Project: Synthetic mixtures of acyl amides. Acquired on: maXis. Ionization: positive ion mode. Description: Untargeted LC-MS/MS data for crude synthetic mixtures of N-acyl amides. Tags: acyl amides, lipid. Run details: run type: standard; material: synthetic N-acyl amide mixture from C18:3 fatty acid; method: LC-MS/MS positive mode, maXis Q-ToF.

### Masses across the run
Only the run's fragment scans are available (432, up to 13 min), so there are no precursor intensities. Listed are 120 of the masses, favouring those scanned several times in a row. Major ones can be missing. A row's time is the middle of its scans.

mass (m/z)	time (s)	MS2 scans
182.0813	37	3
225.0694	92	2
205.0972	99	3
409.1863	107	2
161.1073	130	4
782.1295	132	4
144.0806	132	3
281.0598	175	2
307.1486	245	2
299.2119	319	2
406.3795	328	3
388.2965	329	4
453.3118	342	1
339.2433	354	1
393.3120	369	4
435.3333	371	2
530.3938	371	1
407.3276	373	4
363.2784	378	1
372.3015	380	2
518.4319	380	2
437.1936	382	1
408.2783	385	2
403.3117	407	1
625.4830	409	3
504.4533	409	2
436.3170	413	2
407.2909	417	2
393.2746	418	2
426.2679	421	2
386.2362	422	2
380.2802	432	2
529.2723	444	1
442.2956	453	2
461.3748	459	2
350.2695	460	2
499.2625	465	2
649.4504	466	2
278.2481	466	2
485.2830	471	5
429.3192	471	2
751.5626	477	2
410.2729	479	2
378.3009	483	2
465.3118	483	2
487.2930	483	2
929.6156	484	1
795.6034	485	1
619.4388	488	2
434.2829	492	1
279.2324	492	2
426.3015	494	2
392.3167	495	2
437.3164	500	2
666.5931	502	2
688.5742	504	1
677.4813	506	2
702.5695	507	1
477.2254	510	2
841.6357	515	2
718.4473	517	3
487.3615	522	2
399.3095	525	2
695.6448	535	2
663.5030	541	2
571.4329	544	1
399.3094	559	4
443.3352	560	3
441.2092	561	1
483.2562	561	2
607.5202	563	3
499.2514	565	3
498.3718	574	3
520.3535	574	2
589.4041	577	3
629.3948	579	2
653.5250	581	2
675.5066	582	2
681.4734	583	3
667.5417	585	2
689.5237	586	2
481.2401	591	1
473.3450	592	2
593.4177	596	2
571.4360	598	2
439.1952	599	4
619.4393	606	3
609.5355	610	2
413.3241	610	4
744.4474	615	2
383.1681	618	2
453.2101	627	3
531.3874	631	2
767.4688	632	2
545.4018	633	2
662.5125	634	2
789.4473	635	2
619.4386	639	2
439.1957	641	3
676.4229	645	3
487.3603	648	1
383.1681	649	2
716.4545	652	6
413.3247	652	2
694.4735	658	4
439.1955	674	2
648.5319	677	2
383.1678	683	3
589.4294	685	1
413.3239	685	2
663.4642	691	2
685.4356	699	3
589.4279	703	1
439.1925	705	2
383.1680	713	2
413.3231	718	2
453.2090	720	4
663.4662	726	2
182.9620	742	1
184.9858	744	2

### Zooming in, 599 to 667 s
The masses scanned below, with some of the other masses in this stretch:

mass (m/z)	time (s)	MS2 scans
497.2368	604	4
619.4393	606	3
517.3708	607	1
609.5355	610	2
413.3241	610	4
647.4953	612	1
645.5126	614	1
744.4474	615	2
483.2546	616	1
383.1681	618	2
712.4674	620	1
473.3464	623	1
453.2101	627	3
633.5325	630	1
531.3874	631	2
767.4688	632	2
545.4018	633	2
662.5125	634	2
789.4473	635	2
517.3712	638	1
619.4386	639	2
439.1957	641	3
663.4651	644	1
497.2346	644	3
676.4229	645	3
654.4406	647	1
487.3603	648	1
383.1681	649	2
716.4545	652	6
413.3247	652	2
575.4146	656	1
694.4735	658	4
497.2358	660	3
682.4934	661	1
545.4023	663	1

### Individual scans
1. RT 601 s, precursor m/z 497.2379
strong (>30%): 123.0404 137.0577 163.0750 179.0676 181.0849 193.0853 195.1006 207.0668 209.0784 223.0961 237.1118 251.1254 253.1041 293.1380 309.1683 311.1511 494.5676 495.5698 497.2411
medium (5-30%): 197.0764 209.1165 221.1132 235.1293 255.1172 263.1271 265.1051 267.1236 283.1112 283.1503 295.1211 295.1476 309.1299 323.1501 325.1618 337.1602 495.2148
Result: Assigned product ions: 181.0849 C10H13O3+, 179.0676 C8H12NaO3+. Best ion formula, uncertain: C23H38NaO10+.

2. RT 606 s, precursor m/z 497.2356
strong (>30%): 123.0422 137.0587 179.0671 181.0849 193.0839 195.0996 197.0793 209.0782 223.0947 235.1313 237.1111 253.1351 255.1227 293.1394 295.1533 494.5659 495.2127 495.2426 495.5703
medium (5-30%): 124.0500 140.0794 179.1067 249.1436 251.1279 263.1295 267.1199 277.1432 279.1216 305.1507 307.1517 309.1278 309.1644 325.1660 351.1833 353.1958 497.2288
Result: Best ion formula, uncertain: C23H38NaO10+. A better scan would help confirm this.

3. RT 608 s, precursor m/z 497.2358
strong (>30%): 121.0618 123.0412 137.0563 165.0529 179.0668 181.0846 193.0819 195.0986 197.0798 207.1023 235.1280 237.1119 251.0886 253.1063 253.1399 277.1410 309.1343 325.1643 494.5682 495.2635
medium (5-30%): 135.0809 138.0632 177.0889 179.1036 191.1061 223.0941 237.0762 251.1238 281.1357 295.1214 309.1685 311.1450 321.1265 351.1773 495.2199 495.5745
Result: Best ion formula, uncertain: C23H38NaO10+. A better scan would help confirm this.

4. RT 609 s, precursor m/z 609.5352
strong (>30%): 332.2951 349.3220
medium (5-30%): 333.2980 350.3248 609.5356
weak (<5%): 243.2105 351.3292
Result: Formula candidates: C40H69N2O2+ 0.44.

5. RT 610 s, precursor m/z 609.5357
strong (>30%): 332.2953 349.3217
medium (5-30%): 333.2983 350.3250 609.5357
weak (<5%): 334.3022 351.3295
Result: Formula candidates: C40H69N2O2+ 0.72. Top candidate: [M+H]+ of C40H68N2O2. If C40H69N2O2+: assigned product ions: 349.3217 C22H41N2O+, 332.2953 C22H38NO+.

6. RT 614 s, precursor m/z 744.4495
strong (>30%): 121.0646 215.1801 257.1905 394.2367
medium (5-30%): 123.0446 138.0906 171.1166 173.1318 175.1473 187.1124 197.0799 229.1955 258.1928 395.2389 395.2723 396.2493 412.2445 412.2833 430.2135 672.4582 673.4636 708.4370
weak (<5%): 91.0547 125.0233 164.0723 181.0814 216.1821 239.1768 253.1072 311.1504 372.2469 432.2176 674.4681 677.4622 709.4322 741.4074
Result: Small ions: 173.1318 C13H17+, 171.1166 C13H15+, 121.0646 C8H9O+.

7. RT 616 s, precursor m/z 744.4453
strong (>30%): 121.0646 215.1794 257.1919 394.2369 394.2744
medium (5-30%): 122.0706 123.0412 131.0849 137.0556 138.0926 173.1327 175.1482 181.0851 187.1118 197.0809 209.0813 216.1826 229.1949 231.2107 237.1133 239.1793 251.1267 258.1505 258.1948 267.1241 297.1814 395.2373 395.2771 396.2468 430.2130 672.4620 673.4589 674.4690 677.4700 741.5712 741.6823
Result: Small ions: 173.1327 C13H17+, 131.0849 C10H11+, 121.0646 C8H9O+.

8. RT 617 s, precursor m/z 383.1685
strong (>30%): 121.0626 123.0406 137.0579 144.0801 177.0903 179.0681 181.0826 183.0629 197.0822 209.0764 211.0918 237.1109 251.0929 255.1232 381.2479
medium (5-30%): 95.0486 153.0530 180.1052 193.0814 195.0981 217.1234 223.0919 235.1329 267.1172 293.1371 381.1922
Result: Ion C17H28NaO8+, likely [M+Na]+ of C17H28O8; structure open. A better scan would help confirm this.

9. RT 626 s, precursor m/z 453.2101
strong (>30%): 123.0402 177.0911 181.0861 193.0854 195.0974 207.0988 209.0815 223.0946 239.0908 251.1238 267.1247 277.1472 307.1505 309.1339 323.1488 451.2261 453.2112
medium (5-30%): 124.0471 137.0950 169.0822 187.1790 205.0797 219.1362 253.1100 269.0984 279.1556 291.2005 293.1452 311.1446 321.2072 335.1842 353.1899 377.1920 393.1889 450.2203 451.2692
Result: Peaks explained: 223.0946 C10H16NaO4+, 209.0815 C11H13O4+, 207.0988 C10H16NaO3+, 193.0854 C11H13O3+, 181.0861 C10H13O3+, 177.0911 C11H13O2+. Best ion formula, uncertain: C21H34NaO9+.

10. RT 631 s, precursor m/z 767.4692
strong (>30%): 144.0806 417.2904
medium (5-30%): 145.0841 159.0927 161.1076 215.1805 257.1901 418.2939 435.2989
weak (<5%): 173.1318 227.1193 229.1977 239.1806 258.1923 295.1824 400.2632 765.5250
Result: Small ions: 161.1076 C10H13N2+, 144.0806 C10H10N+.

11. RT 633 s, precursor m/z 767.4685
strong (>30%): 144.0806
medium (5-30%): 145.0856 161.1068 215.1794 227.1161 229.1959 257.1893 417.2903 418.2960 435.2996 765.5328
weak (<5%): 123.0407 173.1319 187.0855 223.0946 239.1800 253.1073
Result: Small ions: 161.1068 C10H13N2+, 144.0806 C10H10N+.

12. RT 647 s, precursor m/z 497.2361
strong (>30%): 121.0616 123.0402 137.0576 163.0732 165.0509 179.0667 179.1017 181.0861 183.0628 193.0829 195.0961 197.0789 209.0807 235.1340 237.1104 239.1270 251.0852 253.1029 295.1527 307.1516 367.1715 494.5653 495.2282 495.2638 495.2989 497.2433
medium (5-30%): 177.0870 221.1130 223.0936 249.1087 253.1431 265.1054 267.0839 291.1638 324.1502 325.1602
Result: No annotation.

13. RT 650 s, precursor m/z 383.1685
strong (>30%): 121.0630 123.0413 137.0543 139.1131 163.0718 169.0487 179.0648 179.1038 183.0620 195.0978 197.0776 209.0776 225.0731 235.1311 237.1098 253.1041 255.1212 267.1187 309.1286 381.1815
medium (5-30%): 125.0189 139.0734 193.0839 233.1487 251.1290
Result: Fragment formulas: 237.1098 C11H18NaO4+, 209.0776 C9H14NaO4+, 163.0718 C8H12NaO2+, 121.0630 C6H10NaO+. Ion C17H28NaO8+, likely [M+Na]+ of C17H28O8; structure open.

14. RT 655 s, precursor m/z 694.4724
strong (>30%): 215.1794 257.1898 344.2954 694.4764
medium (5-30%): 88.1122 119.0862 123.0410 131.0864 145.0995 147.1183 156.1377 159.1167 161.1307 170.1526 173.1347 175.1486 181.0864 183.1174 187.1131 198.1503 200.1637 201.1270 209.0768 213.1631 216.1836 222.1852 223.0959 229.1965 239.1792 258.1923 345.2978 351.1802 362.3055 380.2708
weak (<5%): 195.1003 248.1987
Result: Small ions: 159.1167 C12H15+, 156.1377 C9H18NO+, 88.1122 C5H14N+.

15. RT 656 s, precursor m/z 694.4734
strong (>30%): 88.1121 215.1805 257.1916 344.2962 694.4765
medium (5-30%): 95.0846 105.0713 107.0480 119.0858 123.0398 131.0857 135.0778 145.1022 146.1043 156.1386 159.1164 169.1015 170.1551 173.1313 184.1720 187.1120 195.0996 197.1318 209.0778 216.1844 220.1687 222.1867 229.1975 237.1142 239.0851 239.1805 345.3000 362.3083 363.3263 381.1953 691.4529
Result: Small ions: 159.1164 C12H15+, 156.1386 C9H18NO+, 131.0857 C10H11+, 119.0858 C9H11+, 88.1121 C5H14N+.

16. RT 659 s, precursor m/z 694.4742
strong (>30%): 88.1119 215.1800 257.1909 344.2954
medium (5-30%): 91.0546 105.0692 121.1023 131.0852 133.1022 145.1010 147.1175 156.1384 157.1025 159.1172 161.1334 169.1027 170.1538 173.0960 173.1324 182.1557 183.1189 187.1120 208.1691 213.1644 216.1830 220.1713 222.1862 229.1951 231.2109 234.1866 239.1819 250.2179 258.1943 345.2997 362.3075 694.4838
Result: Small ions: 173.1324 C13H17+, 170.1538 C10H20NO+, 156.1384 C9H18NO+, 131.0852 C10H11+, 88.1119 C5H14N+.

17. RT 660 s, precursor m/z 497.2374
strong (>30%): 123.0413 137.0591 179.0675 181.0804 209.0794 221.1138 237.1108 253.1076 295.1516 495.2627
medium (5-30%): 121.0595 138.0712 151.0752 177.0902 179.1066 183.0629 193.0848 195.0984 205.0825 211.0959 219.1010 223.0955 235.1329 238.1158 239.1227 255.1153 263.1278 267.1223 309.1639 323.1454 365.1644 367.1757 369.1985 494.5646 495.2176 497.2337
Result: Fragment formulas: 237.1108 C13H17O4+, 179.0675 C8H12NaO3+, 137.0591 C8H9O2+. Best ion formula, uncertain: C23H38NaO10+.

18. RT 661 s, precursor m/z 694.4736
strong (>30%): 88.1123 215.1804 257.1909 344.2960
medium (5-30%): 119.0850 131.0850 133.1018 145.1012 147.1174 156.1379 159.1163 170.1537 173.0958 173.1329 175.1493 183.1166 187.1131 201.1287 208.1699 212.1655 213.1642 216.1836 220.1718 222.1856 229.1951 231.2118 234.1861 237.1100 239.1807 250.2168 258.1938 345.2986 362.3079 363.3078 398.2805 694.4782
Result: Small ions: 170.1537 C10H20NO+, 156.1379 C9H18NO+, 145.1012 C11H13+, 131.0850 C10H11+, 88.1123 C5H14N+.

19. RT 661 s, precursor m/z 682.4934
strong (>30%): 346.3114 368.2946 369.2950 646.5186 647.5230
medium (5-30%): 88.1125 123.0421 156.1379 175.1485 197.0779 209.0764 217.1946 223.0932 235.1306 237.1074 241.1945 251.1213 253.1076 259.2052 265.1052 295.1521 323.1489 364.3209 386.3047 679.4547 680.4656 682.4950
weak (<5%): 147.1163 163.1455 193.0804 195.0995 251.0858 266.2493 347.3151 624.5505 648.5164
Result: Small ions: 156.1379 C9H18NO+, 88.1125 C5H14N+.

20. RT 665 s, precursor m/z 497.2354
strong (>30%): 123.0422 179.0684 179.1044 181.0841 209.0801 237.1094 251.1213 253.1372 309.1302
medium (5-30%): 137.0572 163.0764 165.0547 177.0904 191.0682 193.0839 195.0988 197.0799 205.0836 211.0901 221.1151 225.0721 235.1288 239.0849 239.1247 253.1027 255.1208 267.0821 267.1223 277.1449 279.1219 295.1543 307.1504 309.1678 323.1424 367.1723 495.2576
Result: Ion C23H38NaO10+, likely [M+Na]+ of C23H38O10; structure open. A better scan would help confirm this.

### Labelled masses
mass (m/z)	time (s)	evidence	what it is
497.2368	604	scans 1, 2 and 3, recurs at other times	tentatively C23H38NaO10+ (perhaps background, or a peak's tail)
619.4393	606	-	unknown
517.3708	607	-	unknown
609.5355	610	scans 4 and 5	unknown
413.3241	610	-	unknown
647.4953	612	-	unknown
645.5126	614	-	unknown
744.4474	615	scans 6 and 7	unknown
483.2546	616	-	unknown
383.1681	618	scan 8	probably C17H28O8 [M+Na]+
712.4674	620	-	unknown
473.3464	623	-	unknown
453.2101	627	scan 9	tentatively C21H34NaO9+
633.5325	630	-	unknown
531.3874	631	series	probably a PEG-type polymer or detergent, in a series 44.026 Da apart in neutral mass
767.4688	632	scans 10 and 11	unknown
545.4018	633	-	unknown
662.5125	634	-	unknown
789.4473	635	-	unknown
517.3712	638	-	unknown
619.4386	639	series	probably a PEG-type polymer or detergent, in a series 44.026 Da apart in neutral mass
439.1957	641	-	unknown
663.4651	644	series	probably a PEG-type polymer or detergent, in a series 44.026 Da apart in neutral mass
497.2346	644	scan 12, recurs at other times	unknown (perhaps background, or a peak's tail)
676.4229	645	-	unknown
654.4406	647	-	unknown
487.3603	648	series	probably a PEG-type polymer or detergent, in a series 44.026 Da apart in neutral mass
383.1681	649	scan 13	probably C17H28O8 [M+Na]+
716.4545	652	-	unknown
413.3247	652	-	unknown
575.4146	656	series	probably a PEG-type polymer or detergent, in a series 44.026 Da apart in neutral mass
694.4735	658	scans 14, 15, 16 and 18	unknown
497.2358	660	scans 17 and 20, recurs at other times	probably C23H38O10 [M+Na]+ (perhaps background, or a peak's tail)
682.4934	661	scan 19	unknown
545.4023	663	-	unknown